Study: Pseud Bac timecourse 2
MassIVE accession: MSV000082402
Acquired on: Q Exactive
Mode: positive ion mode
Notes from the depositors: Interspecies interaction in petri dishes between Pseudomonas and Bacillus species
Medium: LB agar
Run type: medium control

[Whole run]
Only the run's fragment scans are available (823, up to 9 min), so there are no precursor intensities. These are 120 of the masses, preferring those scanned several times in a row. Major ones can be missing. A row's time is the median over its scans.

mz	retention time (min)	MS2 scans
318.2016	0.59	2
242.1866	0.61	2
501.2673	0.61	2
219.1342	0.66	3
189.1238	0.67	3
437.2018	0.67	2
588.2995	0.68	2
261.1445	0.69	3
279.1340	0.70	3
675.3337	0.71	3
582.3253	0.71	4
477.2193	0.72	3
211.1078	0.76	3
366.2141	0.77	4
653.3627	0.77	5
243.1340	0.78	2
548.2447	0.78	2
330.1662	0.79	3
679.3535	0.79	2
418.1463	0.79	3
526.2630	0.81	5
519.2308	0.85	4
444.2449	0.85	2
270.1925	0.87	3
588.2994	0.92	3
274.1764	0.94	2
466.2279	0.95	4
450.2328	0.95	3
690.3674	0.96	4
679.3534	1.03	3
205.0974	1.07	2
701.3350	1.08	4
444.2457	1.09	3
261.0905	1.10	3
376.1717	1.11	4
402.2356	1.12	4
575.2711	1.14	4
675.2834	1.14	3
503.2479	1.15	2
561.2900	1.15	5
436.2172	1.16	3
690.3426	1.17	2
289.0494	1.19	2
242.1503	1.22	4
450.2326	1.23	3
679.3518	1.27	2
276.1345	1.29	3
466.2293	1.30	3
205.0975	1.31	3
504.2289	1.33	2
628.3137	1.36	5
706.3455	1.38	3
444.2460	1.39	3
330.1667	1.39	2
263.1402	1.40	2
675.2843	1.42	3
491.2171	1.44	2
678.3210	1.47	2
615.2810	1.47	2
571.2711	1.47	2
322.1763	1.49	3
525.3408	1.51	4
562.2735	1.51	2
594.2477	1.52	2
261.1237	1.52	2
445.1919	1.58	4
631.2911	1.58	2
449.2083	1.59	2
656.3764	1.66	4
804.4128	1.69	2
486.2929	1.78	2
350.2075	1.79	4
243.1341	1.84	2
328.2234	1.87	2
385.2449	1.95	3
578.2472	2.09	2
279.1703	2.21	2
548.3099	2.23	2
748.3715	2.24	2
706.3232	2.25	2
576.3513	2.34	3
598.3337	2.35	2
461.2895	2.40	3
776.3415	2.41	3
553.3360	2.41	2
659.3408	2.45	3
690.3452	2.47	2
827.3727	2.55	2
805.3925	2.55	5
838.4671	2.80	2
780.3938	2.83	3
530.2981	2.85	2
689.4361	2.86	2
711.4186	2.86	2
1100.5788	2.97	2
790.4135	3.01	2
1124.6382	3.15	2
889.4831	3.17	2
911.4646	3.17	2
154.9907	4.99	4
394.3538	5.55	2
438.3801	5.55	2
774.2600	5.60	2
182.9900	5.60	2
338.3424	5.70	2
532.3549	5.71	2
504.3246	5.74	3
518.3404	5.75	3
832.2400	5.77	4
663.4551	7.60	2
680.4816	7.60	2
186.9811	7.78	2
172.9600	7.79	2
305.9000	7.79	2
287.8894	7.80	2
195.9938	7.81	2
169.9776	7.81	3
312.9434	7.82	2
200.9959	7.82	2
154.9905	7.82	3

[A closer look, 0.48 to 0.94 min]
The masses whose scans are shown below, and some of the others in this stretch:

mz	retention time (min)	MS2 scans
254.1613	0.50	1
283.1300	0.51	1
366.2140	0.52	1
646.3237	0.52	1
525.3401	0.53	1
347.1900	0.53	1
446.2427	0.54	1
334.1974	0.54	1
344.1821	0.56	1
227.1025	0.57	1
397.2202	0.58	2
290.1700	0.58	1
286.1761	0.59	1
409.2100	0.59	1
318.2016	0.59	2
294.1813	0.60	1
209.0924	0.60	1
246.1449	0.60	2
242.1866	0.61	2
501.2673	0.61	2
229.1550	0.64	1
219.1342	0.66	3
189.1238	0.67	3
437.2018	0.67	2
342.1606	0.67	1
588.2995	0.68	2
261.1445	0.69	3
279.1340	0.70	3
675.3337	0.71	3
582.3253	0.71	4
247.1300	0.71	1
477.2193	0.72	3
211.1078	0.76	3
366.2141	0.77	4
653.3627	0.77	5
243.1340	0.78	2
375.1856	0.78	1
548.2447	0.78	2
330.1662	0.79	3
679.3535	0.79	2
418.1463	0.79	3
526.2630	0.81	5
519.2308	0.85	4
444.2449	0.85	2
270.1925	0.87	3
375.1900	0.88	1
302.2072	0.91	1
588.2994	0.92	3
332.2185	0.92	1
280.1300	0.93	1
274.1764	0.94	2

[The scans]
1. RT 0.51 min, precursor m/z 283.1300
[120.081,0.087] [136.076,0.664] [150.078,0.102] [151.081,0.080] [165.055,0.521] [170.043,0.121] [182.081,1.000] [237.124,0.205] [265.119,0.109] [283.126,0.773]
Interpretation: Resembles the [M+H]+ spectrum of 3-hydroxypropionyl tyrosine (O=C(CCO)NC(Cc1ccc(O)cc1)C(=O)O, m/z 254.1023); the precursor differs by +CH3N. 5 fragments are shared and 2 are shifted. Ion C13H19N2O5+, neutral C13H18N2O5. The scaffold is a hypothesis.
Peak formulas, by exact mass: 283.126: precursor; 237.124: C12H17N2O3+ loss of CH2O2; 182.081: C9H12NO3+; 165.055: C9H9O3+; 136.076: C8H10NO+; 120.081: C8H10N+

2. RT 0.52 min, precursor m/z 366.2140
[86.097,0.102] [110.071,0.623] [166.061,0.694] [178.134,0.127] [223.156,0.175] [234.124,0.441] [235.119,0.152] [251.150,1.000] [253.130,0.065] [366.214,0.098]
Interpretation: C17H28N5O4+; most likely C17H27N5O4 as [M+H]+. No structure assigned.
Peak formulas, by exact mass: 366.214: precursor; 253.130: C11H17N4O3+; 251.150: C12H19N4O2+; 235.119: C11H15N4O2+; 234.124: C12H16N3O2+; 223.156: C11H19N4O+; 178.134: C10H16N3+; 166.061: C7H8N3O2+; 110.071: C5H8N3+; 86.097: C5H12N+
Candidates for C17H27N5O4 [M+H]+, with the chance of each: CC(C)CC(N)C(=O)NC(Cc1cnc[nH]1)C(=O)N1CCCC1C(=O)O 47%; CCC(C)C(N)C(=O)NC(Cc1cnc[nH]1)C(=O)N1CCCC1C(=O)O 11%; not listed 42%

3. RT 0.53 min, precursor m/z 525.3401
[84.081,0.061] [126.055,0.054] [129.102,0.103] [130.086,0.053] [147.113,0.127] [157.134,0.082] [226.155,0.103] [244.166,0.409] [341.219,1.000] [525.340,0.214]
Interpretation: C25H45N6O6+; most likely C25H44N6O6 as [M+H]+. No structure assigned.
Peak formulas, by exact mass: 525.340: precursor; 341.219: C16H29N4O4+; 244.166: C11H22N3O3+; 226.155: C11H20N3O2+; 157.134: C8H17N2O+; 147.113: C6H15N2O2+; 130.086: C6H12NO2+; 129.102: C6H13N2O+; 126.055: C6H8NO2+; 84.081: C5H10N+
Candidates for C25H44N6O6 [M+H]+, with the chance of each: CCC(C)C(NC(=O)C(C)N)C(=O)N1CCCC1C(=O)N1CCCC1C(=O)NC(CCCCN)C(=O)O (in silico) 15%; CC(C)CC(NC(=O)C(C)N)C(=O)N1CCCC1C(=O)N1CCCC1C(=O)NC(CCCCN)C(=O)O (in silico) 9%; not listed 76%

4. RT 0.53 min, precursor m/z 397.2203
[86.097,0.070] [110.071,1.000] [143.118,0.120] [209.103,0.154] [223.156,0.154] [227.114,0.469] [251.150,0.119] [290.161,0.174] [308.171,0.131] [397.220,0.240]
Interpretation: C17H29N6O5+; most likely C17H28N6O5 as [M+H]+. No structure assigned.
Peak formulas, by exact mass: 397.220: precursor; 308.171: C14H22N5O3+ loss of C3H7NO2; 290.161: C14H20N5O2+; 251.150: C12H19N4O2+; 227.114: C9H15N4O3+; 209.103: C9H13N4O2+; 143.118: C7H15N2O+; 110.071: C5H8N3+; 86.097: C5H12N+
Candidates for C17H28N6O5 [M+H]+, with the chance of each: CC(C)CC(NC(=O)CN)C(=O)NC(Cc1cnc[nH]1)C(=O)NC(C)C(=O)O (in silico) 12%; CCC(C)C(NC(=O)CN)C(=O)NC(Cc1cnc[nH]1)C(=O)NC(C)C(=O)O (in silico) 10%; not listed 78%

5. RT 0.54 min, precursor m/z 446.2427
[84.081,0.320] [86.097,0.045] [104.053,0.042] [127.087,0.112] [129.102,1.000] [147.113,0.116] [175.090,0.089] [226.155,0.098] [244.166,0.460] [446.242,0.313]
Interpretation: C19H36N5O5S+; most likely C19H35N5O5S as [M+H]+. No structure assigned.
Peak formulas, by exact mass: 446.242: precursor; 244.166: C11H22N3O3+; 226.155: C11H20N3O2+; 175.090: C7H15N2OS+; 147.113: C6H15N2O2+; 129.102: C6H13N2O+; 127.087: C6H11N2O+; 104.053: C4H10NS+; 86.097: C5H12N+; 84.081: C5H10N+

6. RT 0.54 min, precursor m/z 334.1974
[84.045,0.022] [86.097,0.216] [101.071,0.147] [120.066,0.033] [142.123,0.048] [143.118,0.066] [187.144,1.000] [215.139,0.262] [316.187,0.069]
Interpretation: C14H28N3O6+; most likely C14H27N3O6 as [M+H]+. No structure assigned.
Peak formulas, by exact mass: 316.187: C14H26N3O5+ loss of H2O; 215.139: C10H19N2O3+; 187.144: C9H19N2O2+; 143.118: C7H15N2O+; 142.123: C8H16NO+; 101.071: C4H9N2O+; 86.097: C5H12N+
Candidates for C14H27N3O6 [M+H]+, with the chance of each: Thr-Leu-Thr, CC(C)CC(NC(=O)C(N)C(C)O)C(=O)NC(C(=O)O)C(C)O 19%; Thr-Ile-Thr, CCC(C)C(NC(=O)C(N)C(C)O)C(=O)NC(C(=O)O)C(C)O 11%; not listed 70%

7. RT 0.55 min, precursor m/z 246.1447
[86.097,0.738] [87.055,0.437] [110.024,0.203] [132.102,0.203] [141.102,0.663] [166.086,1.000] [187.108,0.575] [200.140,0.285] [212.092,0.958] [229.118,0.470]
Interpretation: C10H20N3O4+; most likely C10H19N3O4 as [M+H]+. No structure assigned. Class: Carboxylic acids and derivatives.
Peak formulas, by exact mass: 229.118: C10H17N2O4+ loss of NH3; 200.140: C9H18N3O2+ loss of CH2O2; 187.108: C8H15N2O3+ loss of C2H5NO; 166.086: C9H12NO2+; 141.102: C7H13N2O+; 132.102: C6H14NO2+; 110.024: C5H4NO2+; 87.055: C3H7N2O+; 86.097: C5H12N+
Candidates for C10H19N3O4 [M+H]+, with the chance of each: Asparaginyl-Isoleucine, CCC(C)C(NC(=O)C(N)CC(N)=O)C(=O)O 18%; Asn-Leu, CC(C)CC(NC(=O)C(N)CC(N)=O)C(=O)O 4%; not listed 78%

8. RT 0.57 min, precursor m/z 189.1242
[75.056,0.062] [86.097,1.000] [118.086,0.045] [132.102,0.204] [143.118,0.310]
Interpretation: C8H17N2O3+; most likely C8H16N2O3 as [M+H]+. No structure assigned.
Peak formulas, by exact mass: 143.118: C7H15N2O+ loss of CH2O2; 132.102: C6H14NO2+ loss of C2H3NO; 118.086: C5H12NO2+ loss of C3H5NO; 86.097: C5H12N+; 75.056: C2H7N2O+
Candidates for C8H16N2O3 [M+H]+, with the chance of each: Gly-Ile, CCC(C)C(NC(=O)CN)C(=O)O 16%; Gly-Leu, CC(C)CC(NC(=O)CN)C(=O)O 12%; not listed 72%

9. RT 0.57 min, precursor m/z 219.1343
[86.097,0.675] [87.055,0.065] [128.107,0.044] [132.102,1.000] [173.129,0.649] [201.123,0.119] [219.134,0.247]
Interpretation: [M+H]+, C9H18N2O4, CC(C)CC(NC(=O)C(N)CO)C(=O)O, Serylleucine [level 2] Regioisomers cannot be ruled out by MS2.
Peak formulas, by exact mass: 219.134: precursor; 201.123: C9H17N2O3+ loss of H2O; 173.129: C8H17N2O2+ loss of CH2O2; 132.102: C6H14NO2+ loss of C3H5NO2; 87.055: C3H7N2O+; 86.097: C5H12N+

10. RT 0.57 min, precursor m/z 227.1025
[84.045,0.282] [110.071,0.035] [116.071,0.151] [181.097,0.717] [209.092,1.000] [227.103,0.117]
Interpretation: Composition C10H15N2O4+; not identified further. Possibly formed in the source.
Peak formulas, by exact mass: 227.103: precursor; 209.092: C10H13N2O3+ loss of H2O; 181.097: C9H13N2O2+ loss of CH2O2; 116.071: C5H10NO2+; 84.045: C4H6NO+

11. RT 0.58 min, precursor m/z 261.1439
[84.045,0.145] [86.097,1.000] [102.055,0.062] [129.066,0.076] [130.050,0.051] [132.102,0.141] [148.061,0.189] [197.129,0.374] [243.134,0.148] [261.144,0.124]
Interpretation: C11H21N2O5+; most likely C11H20N2O5 as [M+H]+. No structure assigned. Class: Carboxylic acids and derivatives.
Peak formulas, by exact mass: 261.144: precursor; 243.134: C11H19N2O4+ loss of H2O; 197.129: C10H17N2O2+ loss of CH2O2 + H2O; 148.061: C5H10NO4+; 132.102: C6H14NO2+; 130.050: C5H8NO3+; 129.066: C5H9N2O2+; 102.055: C4H8NO2+; 86.097: C5H12N+; 84.045: C4H6NO+
Candidates for C11H20N2O5 [M+H]+, with the chance of each: Glu-Leu, CC(C)CC(NC(=O)C(N)CCC(=O)O)C(=O)O 19%; glutamylisoleucine, CCC(C)C(NC(=O)C(N)CCC(=O)O)C(=O)O 10%; not listed 71%

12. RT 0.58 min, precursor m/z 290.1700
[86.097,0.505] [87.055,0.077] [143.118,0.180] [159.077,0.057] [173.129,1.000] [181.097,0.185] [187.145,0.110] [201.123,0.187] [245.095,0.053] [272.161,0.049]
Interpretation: C12H24N3O5+; most likely C12H23N3O5 as [M+H]+. No structure assigned.
Peak formulas, by exact mass: 272.161: C12H22N3O4+ loss of H2O; 201.123: C9H17N2O3+ loss of C3H7NO2; 187.145: C9H19N2O2+; 181.097: C9H13N2O2+; 173.129: C8H17N2O2+; 159.077: C6H11N2O3+; 143.118: C7H15N2O+; 87.055: C3H7N2O+; 86.097: C5H12N+
Candidates for C12H23N3O5 [M+H]+, with the chance of each: Leu-Ser-Ala, CC(C)CC(N)C(=O)NC(CO)C(=O)NC(C)C(=O)O 8%; Ser-Leu-Ala, CC(C)CC(NC(=O)C(N)CO)C(=O)NC(C)C(=O)O 7%; Gly-Leu-Thr, CC(C)CC(NC(=O)CN)C(=O)NC(C(=O)O)C(C)O 6%; not listed 79%

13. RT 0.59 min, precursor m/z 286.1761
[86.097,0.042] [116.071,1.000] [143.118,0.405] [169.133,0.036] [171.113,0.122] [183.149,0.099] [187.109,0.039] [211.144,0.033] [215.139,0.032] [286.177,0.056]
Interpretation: C13H24N3O4+; most likely C13H23N3O4 as [M+H]+. No structure assigned.
Peak formulas, by exact mass: 286.177: precursor; 183.149: C10H19N2O+; 171.113: C8H15N2O2+; 143.118: C7H15N2O+; 116.071: C5H10NO2+; 86.097: C5H12N+
Candidates for C13H23N3O4 [M+H]+, with the chance of each: Gly-Leu-Pro, CC(C)CC(NC(=O)CN)C(=O)N1CCCC1C(=O)O 14%; Ala-Val-Pro, CC(N)C(=O)NC(C(=O)N1CCCC1C(=O)O)C(C)C 9%; Gly-Ile-Pro, CCC(C)C(NC(=O)CN)C(=O)N1CCCC1C(=O)O 6%; CC(C)CC(N)C(=O)NCC(=O)N1CCCC1C(=O)O 6%; Val-Ala-Pro, CC(NC(=O)C(N)C(C)C)C(=O)N1CCCC1C(=O)O 3%; not listed 62%

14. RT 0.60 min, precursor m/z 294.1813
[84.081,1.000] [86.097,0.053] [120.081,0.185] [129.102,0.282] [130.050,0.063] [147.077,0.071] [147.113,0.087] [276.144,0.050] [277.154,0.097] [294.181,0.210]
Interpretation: [M+H]+ of C15H23N3O3; a weak lead is Lysylphenylalanine, NCCCCC(N)C(=O)NC(Cc1ccccc1)C(=O)O or something close to it.
Peak formulas, by exact mass: 294.181: precursor; 277.154: C15H21N2O3+ loss of NH3; 147.113: C6H15N2O2+; 147.077: C5H11N2O3+; 130.050: C5H8NO3+; 129.102: C6H13N2O+; 120.081: C8H10N+; 86.097: C5H12N+; 84.081: C5H10N+

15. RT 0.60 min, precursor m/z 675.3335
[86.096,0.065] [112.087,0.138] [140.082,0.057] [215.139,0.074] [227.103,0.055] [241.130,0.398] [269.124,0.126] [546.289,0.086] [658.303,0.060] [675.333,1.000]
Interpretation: C27H47N8O12+; most likely C27H46N8O12 as [M+H]+. No structure assigned.
Peak formulas, by exact mass: 675.333: precursor; 658.303: C27H44N7O12+ loss of NH3; 546.289: C22H40N7O9+; 215.139: C10H19N2O3+; 140.082: C6H10N3O+; 112.087: C5H10N3+; 86.096: C5H12N+
Candidates for C27H46N8O12 [M+H]+, with the chance of each: CCC(C)C(NC(=O)C(CCC(=O)O)NC(=O)C(N)CCCNC(=N)N)C(=O)NC(CCC(=O)O)C(=O)NC(CCC(=O)O)C(=O)O (in silico) 9%; CC(C)CC(NC(=O)C(CCC(=O)O)NC(=O)C(N)CCCN=C(N)N)C(=O)NC(CCC(=O)O)C(=O)NC(CCC(=O)O)C(=O)O 8%; not listed 83%

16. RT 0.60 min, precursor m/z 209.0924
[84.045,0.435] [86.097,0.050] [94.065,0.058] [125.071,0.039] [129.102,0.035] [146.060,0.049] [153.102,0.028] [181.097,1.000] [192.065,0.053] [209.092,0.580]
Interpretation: Composition C10H13N2O3+; not identified further.
Peak formulas, by exact mass: 209.092: precursor; 192.065: C10H10NO3+ loss of NH3; 181.097: C9H13N2O2+ loss of CO; 146.060: C9H8NO+ loss of CH5NO2; 94.065: C6H8N+; 84.045: C4H6NO+

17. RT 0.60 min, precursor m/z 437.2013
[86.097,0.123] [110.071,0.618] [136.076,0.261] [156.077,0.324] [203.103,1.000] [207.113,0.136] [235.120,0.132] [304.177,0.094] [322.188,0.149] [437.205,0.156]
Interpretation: C20H29N4O7+; most likely C20H28N4O7 as [M+H]+. No structure assigned. This scan alone may not settle the call.
Peak formulas, by exact mass: 437.205: precursor; 304.177: C14H26NO6+; 235.120: C11H15N4O2+; 207.113: C11H15N2O2+; 203.103: C8H15N2O4+; 156.077: C6H10N3O2+; 136.076: C8H10NO+; 110.071: C5H8N3+; 86.097: C5H12N+
Candidates for C20H28N4O7 [M+H]+, with the chance of each: CC(NC(=O)C(N)Cc1ccc(O)cc1)C(=O)N1CCCC1C(=O)NC(CO)C(=O)O (in silico) 10%; not listed 90%

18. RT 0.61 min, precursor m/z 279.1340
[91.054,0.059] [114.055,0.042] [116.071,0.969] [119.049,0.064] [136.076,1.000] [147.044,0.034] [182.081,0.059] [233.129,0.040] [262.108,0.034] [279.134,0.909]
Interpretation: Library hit: tyrosyl-proline; C14H18N2O4; [M+H]+; NC(Cc1ccc(O)cc1)C(=O)N1CCCC1C(=O)O. Regioisomers cannot be ruled out by MS2.
Peak formulas, by exact mass: 279.134: precursor; 262.108: C14H16NO4+ loss of NH3; 147.044: C9H7O2+; 136.076: C8H10NO+ tyrosine immonium; 119.049: C8H7O+; 116.071: C5H10NO2+ (*N1CCCC1C(=O)O); 114.055: C5H8NO2+ (*N1CCCC1C(=O)O); 91.054: C7H7+ benzyl/tropylium

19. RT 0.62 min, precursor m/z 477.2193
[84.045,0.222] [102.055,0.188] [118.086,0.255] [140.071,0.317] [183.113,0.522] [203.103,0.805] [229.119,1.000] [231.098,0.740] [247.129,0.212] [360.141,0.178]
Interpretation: C19H33N4O10+; most likely C19H32N4O10 as [M+H]+. No structure assigned.
Peak formulas, by exact mass: 360.141: C14H22N3O8+; 247.129: C10H19N2O5+; 231.098: C9H15N2O5+; 229.119: C10H17N2O4+; 203.103: C8H15N2O4+; 183.113: C9H15N2O2+; 140.071: C7H10NO2+; 118.086: C5H12NO2+; 102.055: C4H8NO2+; 84.045: C4H6NO+
Candidates for C19H32N4O10 [M+H]+, with the chance of each: CC(C)C(NC(=O)C(CCC(=O)O)NC(=O)C(CCC(=O)O)NC(=O)C(N)C(C)O)C(=O)O (in silico) 16%; not listed 84%

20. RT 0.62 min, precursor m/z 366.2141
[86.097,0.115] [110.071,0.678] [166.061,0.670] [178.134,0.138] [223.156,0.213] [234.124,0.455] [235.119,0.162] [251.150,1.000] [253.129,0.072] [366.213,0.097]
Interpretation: [M+H]+ of C17H27N5O4; a weak lead is CC(C)CC(N)C(=O)NC(Cc1cnc[nH]1)C(=O)N1CCCC1C(=O)O or something close to it.
Peak formulas, by exact mass: 366.213: precursor; 253.129: C11H17N4O3+; 251.150: C12H19N4O2+; 235.119: C11H15N4O2+; 234.124: C12H16N3O2+; 223.156: C11H19N4O+; 178.134: C10H16N3+; 166.061: C7H8N3O2+; 110.071: C5H8N3+; 86.097: C5H12N+
Candidates for C17H27N5O4 [M+H]+, with the chance of each: CC(C)CC(N)C(=O)NC(Cc1cnc[nH]1)C(=O)N1CCCC1C(=O)O 39%; CCC(C)C(N)C(=O)NC(Cc1cnc[nH]1)C(=O)N1CCCC1C(=O)O 17%; not listed 44%

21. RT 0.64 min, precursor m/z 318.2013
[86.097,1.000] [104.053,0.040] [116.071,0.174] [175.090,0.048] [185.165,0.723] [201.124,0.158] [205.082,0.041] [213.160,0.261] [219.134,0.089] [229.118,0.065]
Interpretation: [M+H]+ of C14H27N3O5; a weak lead is Ile-Ser-Val, CCC(C)C(N)C(=O)NC(CO)C(=O)NC(C(=O)O)C(C)C or something close to it.
Peak formulas, by exact mass: 229.118: C10H17N2O4+ loss of C4H11NO; 219.134: C9H19N2O4+ loss of C5H9NO; 213.160: C11H21N2O2+; 205.082: C7H13N2O5+; 201.124: C9H17N2O3+; 185.165: C10H21N2O+; 116.071: C5H10NO2+; 86.097: C5H12N+

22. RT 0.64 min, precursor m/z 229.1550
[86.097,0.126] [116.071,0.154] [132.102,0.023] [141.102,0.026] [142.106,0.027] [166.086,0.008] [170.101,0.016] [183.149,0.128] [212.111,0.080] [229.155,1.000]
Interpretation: C11H21N2O3+; most likely C11H20N2O3 as [M+H]+. No structure assigned.
Peak formulas, by exact mass: 229.155: precursor; 183.149: C10H19N2O+ loss of CH2O2; 166.086: C9H12NO2+; 141.102: C7H13N2O+ loss of C4H8O2; 132.102: C6H14NO2+ loss of C5H7NO; 116.071: C5H10NO2+; 86.097: C5H12N+

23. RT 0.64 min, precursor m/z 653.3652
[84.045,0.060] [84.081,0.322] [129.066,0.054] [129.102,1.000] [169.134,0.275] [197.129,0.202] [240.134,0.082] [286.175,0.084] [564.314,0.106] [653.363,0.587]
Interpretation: C29H49N8O9+; most likely C29H48N8O9 as [M+H]+. No structure assigned. Class: Polypeptides. This scan alone may not settle the call.
Peak formulas, by exact mass: 653.363: precursor; 564.314: C26H42N7O7+ loss of C3H7NO2; 240.134: C11H18N3O3+; 197.129: C10H17N2O2+; 169.134: C9H17N2O+; 129.102: C6H13N2O+; 129.066: C5H9N2O2+; 84.081: C5H10N+; 84.045: C4H6NO+

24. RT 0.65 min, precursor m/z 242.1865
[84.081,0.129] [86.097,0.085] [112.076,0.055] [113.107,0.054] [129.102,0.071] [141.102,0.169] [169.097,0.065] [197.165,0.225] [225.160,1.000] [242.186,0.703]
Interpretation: C12H24N3O2+; most likely C12H23N3O2 as [M+H]+. No structure assigned.
Peak formulas, by exact mass: 242.186: precursor; 225.160: C12H21N2O2+ loss of NH3; 197.165: C11H21N2O+ loss of CH3NO; 169.097: C8H13N2O2+ loss of C4H11N; 141.102: C7H13N2O+; 129.102: C6H13N2O+; 113.107: C6H13N2+; 112.076: C6H10NO+; 86.097: C5H12N+; 84.081: C5H10N+
Candidates for C12H23N3O2 [M+H]+, with the chance of each: 3-(4-aminobutyl)-6-(2-methylpropyl)piperazine-2,5-dione, CC(C)CC1NC(=O)C(CCCCN)NC1=O 40%; 3-(4-aminobutyl)-6-[(2S)-butan-2-yl]piperazine-2,5-dione, CCC(C)C1NC(=O)C(CCCCN)NC1=O (in silico) 10%; not listed 50%

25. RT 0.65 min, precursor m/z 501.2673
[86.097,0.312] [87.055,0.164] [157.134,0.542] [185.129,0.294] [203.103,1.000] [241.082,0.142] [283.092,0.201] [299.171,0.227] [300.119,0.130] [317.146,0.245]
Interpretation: C21H37N6O8+; most likely C21H36N6O8 as [M+H]+. No structure assigned.
Peak formulas, by exact mass: 317.146: C12H21N4O6+; 300.119: C12H18N3O6+; 283.092: C12H15N2O6+; 203.103: C8H15N2O4+; 185.129: C9H17N2O2+; 157.134: C8H17N2O+; 87.055: C3H7N2O+; 86.097: C5H12N+

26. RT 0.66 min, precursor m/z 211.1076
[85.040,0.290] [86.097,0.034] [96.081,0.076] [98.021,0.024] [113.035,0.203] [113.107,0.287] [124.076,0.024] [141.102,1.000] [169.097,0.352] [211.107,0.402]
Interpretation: Composition C10H15N2O3+; not identified further.
Peak formulas, by exact mass: 211.107: precursor; 169.097: C8H13N2O2+ loss of C2H2O; 141.102: C7H13N2O+ loss of C3H2O2; 113.107: C6H13N2+ loss of C4H2O3; 113.035: C4H5N2O2+ loss of C6H10O; 96.081: C6H10N+; 85.040: C3H5N2O+
Candidates for C10H14N2O3 [M+H]+, with the chance of each: 1-acetyl-3-(2-methylpropylidene)piperazine-2,5-dione, CC(=O)N1CC(=O)NC(=CC(C)C)C1=O 16%; not listed 84%

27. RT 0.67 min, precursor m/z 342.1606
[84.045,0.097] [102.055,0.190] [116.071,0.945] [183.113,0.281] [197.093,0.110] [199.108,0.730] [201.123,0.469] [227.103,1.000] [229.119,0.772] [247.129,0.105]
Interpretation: Small ions: 116.071 C5H10NO2+, 102.055 C4H8NO2+, 84.045 C4H6NO+. No confident formula. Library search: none.

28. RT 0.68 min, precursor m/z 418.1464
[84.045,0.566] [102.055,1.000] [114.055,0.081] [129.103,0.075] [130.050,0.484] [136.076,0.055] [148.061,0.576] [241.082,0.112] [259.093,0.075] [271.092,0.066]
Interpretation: C16H24N3O10+; most likely C16H23N3O10 as [M+H]+. No structure assigned.
Peak formulas, by exact mass: 271.092: C11H15N2O6+; 259.093: C10H15N2O6+; 241.082: C10H13N2O5+; 148.061: C5H10NO4+; 136.076: C8H10NO+; 130.050: C5H8NO3+; 129.103: C6H13N2O+; 114.055: C5H8NO2+; 102.055: C4H8NO2+; 84.045: C4H6NO+

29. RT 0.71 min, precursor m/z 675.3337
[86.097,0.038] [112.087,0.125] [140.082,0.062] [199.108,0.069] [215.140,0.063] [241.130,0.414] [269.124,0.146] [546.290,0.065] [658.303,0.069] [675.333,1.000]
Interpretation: Ion formula probably C27H47N8O12+.
Peak formulas, by exact mass: 675.333: precursor; 658.303: C27H44N7O12+ loss of NH3; 546.290: C22H40N7O9+; 215.140: C10H19N2O3+; 199.108: C9H15N2O3+; 140.082: C6H10N3O+; 112.087: C5H10N3+; 86.097: C5H12N+

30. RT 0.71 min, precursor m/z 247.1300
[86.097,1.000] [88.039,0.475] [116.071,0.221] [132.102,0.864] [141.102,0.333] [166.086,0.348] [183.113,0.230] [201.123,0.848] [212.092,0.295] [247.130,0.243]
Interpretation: [M+H]+ of aspartylleucine (C10H18N2O5); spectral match. CC(C)CC(NC(=O)C(N)CC(=O)O)C(=O)O Stereochemistry is not determined.
Peak formulas, by exact mass: 247.130: precursor; 212.092: C10H14NO4+ loss of H2O + NH3; 201.123: C9H17N2O3+ loss of CH2O2; 183.113: C9H15N2O2+ loss of CH2O2 + H2O; 166.086: C9H12NO2+; 141.102: C7H13N2O+; 132.102: C6H14NO2+; 116.071: C5H10NO2+; 88.039: C3H6NO2+; 86.097: C5H12N+

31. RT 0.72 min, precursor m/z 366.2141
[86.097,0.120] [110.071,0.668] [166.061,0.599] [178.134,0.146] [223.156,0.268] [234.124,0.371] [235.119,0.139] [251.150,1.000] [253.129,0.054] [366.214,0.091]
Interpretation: [M+H]+ of C17H27N5O4; a weak lead is CC(C)CC(N)C(=O)NC(Cc1cnc[nH]1)C(=O)N1CCCC1C(=O)O or something close to it.
Peak formulas, by exact mass: 366.214: precursor; 253.129: C11H17N4O3+; 251.150: C12H19N4O2+; 235.119: C11H15N4O2+; 234.124: C12H16N3O2+; 223.156: C11H19N4O+; 178.134: C10H16N3+; 166.061: C7H8N3O2+; 110.071: C5H8N3+; 86.097: C5H12N+
Candidates for C17H27N5O4 [M+H]+, with the chance of each: CC(C)CC(N)C(=O)NC(Cc1cnc[nH]1)C(=O)N1CCCC1C(=O)O 39%; CCC(C)C(N)C(=O)NC(Cc1cnc[nH]1)C(=O)N1CCCC1C(=O)O 17%; not listed 44%

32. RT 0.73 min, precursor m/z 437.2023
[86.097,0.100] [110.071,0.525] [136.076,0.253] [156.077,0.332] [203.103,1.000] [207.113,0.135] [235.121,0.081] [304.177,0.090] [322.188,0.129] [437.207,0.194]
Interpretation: C20H29N4O7+; most likely C20H28N4O7 as [M+H]+. No structure assigned. This scan alone may not settle the call.
Peak formulas, by exact mass: 437.207: precursor; 304.177: C14H26NO6+; 207.113: C11H15N2O2+; 203.103: C8H15N2O4+; 156.077: C6H10N3O2+; 136.076: C8H10NO+; 110.071: C5H8N3+; 86.097: C5H12N+
Candidates for C20H28N4O7 [M+H]+, with the chance of each: CC(NC(=O)C(N)Cc1ccc(O)cc1)C(=O)N1CCCC1C(=O)NC(CO)C(=O)O (in silico) 12%; CC(N)C(=O)NC(Cc1ccc(O)cc1)C(=O)N1CCCC1C(=O)NC(CO)C(=O)O (in silico) 3%; not listed 85%

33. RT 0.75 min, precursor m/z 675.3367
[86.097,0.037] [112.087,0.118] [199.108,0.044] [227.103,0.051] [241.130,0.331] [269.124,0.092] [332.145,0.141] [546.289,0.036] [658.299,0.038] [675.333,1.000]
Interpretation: Ion formula probably C27H47N8O12+.
Peak formulas, by exact mass: 675.333: precursor; 546.289: C22H40N7O9+; 199.108: C9H15N2O3+; 112.087: C5H10N3+; 86.097: C5H12N+

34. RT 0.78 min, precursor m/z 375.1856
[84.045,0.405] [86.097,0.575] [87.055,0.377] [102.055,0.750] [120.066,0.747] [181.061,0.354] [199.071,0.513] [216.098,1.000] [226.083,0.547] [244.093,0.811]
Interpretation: [M+H]+ of C15H26N4O7; a weak lead is Asn-Glu-Ile, CCC(C)C(NC(=O)C(CCC(=O)O)NC(=O)C(N)CC(N)=O)C(=O)O or something close to it.
Peak formulas, by exact mass: 244.093: C9H14N3O5+; 226.083: C9H12N3O4+; 216.098: C8H14N3O4+; 199.071: C8H11N2O4+; 181.061: C8H9N2O3+; 120.066: C4H10NO3+; 102.055: C4H8NO2+; 87.055: C3H7N2O+; 86.097: C5H12N+; 84.045: C4H6NO+
Candidates for C15H26N4O7 [M+H]+, with the chance of each: Asn-Glu-Ile, CCC(C)C(NC(=O)C(CCC(=O)O)NC(=O)C(N)CC(N)=O)C(=O)O 7%; Asn-Glu-Leu, CC(C)CC(NC(=O)C(CCC(=O)O)NC(=O)C(N)CC(N)=O)C(=O)O 6%; not listed 87%

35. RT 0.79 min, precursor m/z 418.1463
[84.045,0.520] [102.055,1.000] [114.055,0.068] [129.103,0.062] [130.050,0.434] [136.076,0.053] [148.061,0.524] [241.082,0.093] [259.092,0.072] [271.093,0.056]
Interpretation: C16H24N3O10+; most likely C16H23N3O10 as [M+H]+. No structure assigned.
Peak formulas, by exact mass: 271.093: C11H15N2O6+; 259.092: C10H15N2O6+; 241.082: C10H13N2O5+; 148.061: C5H10NO4+; 136.076: C8H10NO+; 130.050: C5H8NO3+; 129.103: C6H13N2O+; 114.055: C5H8NO2+; 102.055: C4H8NO2+; 84.045: C4H6NO+

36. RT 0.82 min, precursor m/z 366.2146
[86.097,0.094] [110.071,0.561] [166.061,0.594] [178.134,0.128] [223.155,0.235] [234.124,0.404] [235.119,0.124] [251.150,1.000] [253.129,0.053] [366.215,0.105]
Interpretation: [M+H]+ of C17H27N5O4; a weak lead is CC(C)CC(N)C(=O)NC(Cc1cnc[nH]1)C(=O)N1CCCC1C(=O)O or something close to it.
Peak formulas, by exact mass: 366.215: precursor; 253.129: C11H17N4O3+; 251.150: C12H19N4O2+; 235.119: C11H15N4O2+; 234.124: C12H16N3O2+; 223.155: C11H19N4O+; 178.134: C10H16N3+; 166.061: C7H8N3O2+; 110.071: C5H8N3+; 86.097: C5H12N+
Candidates for C17H27N5O4 [M+H]+, with the chance of each: CC(C)CC(N)C(=O)NC(Cc1cnc[nH]1)C(=O)N1CCCC1C(=O)O 39%; CCC(C)C(N)C(=O)NC(Cc1cnc[nH]1)C(=O)N1CCCC1C(=O)O 17%; not listed 44%

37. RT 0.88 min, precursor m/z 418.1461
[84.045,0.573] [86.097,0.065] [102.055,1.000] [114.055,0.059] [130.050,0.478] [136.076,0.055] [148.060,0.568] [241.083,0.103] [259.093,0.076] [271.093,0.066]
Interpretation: C16H24N3O10+; most likely C16H23N3O10 as [M+H]+. No structure assigned.
Peak formulas, by exact mass: 271.093: C11H15N2O6+; 259.093: C10H15N2O6+; 241.083: C10H13N2O5+; 148.060: C5H10NO4+; 136.076: C8H10NO+; 130.050: C5H8NO3+; 114.055: C5H8NO2+; 102.055: C4H8NO2+; 86.097: C5H12N+; 84.045: C4H6NO+

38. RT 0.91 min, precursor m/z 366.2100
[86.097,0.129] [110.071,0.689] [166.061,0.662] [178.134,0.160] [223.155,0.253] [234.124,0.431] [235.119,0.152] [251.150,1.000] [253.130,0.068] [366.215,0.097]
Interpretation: Small ions: 86.097 C5H12N+. No confident formula. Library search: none.

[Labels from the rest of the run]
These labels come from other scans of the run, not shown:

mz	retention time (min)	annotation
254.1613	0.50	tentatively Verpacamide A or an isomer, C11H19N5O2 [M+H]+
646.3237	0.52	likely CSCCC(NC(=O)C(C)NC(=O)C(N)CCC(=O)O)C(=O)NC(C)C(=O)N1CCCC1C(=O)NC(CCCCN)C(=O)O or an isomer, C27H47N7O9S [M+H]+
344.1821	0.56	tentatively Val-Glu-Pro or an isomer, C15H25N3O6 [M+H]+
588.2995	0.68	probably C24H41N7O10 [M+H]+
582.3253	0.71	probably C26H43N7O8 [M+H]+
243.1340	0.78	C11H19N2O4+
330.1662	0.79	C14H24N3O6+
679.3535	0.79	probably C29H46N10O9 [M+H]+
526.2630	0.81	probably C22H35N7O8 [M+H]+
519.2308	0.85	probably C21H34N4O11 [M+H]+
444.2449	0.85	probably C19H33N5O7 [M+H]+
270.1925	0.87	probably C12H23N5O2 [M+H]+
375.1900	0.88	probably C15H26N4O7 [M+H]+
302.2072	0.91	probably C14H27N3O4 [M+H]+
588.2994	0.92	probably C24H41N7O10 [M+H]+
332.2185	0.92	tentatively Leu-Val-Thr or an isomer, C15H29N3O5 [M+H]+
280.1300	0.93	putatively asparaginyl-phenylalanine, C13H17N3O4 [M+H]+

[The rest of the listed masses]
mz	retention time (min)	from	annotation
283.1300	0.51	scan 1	probably C13H18N2O5 [M+H]+
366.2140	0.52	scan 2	probably C17H27N5O4 [M+H]+
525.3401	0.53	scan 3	probably C25H44N6O6 [M+H]+
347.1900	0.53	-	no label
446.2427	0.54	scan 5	probably C19H35N5O5S [M+H]+
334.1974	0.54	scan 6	probably C14H27N3O6 [M+H]+
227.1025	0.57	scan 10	C10H15N2O4+
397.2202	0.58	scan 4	probably C17H28N6O5 [M+H]+
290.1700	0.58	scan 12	probably C12H23N3O5 [M+H]+
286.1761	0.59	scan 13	probably C13H23N3O4 [M+H]+
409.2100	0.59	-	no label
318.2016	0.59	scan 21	tentatively Ile-Ser-Val or an isomer, C14H27N3O5 [M+H]+
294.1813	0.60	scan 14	tentatively Lysylphenylalanine or an isomer, C15H23N3O3 [M+H]+
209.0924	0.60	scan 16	C10H13N2O3+
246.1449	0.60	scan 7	probably C10H19N3O4 [M+H]+
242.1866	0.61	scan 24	probably C12H23N3O2 [M+H]+
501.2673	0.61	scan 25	probably C21H36N6O8 [M+H]+
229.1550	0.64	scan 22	probably C11H20N2O3 [M+H]+
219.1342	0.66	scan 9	putatively Serylleucine or an isomer, C9H18N2O4 [M+H]+
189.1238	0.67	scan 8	probably C8H16N2O3 [M+H]+
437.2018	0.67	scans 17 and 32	probably C20H28N4O7 [M+H]+
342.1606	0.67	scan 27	no label
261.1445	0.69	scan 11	probably C11H20N2O5 [M+H]+
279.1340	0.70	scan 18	putatively tyrosyl-proline, C14H18N2O4 [M+H]+
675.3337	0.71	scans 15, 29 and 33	probably C27H46N8O12 [M+H]+
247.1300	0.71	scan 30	putatively aspartylleucine or an isomer, C10H18N2O5 [M+H]+
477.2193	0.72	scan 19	probably C19H32N4O10 [M+H]+
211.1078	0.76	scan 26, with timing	probably [M+H-2H2O]+ of the molecule that gives 247.1300 (putatively aspartylleucine or an isomer)
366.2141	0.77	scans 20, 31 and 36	tentatively CC(C)CC(N)C(=O)NC(Cc1cnc[nH]1)C(=O)N1CCCC1C(=O)O or an isomer, C17H27N5O4 [M+H]+
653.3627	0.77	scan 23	probably C29H48N8O9 [M+H]+
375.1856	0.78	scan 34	tentatively Asn-Glu-Ile or an isomer, C15H26N4O7 [M+H]+
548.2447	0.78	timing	probably [M+Na]+ of the molecule that gives 526.2630 (C22H35N7O8)
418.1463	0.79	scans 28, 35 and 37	probably C16H23N3O10 [M+H]+
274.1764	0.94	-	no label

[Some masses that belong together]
- At 0.71 min, 2 masses probably come from one molecule, putatively aspartylleucine or an isomer (C10H18N2O5): 247.1300 [M+H]+ and 211.1078 [M+H-2H2O]+.
- At 0.81 min, 2 masses probably come from one molecule, C22H35N7O8: 526.2630 [M+H]+ and 548.2447 [M+Na]+.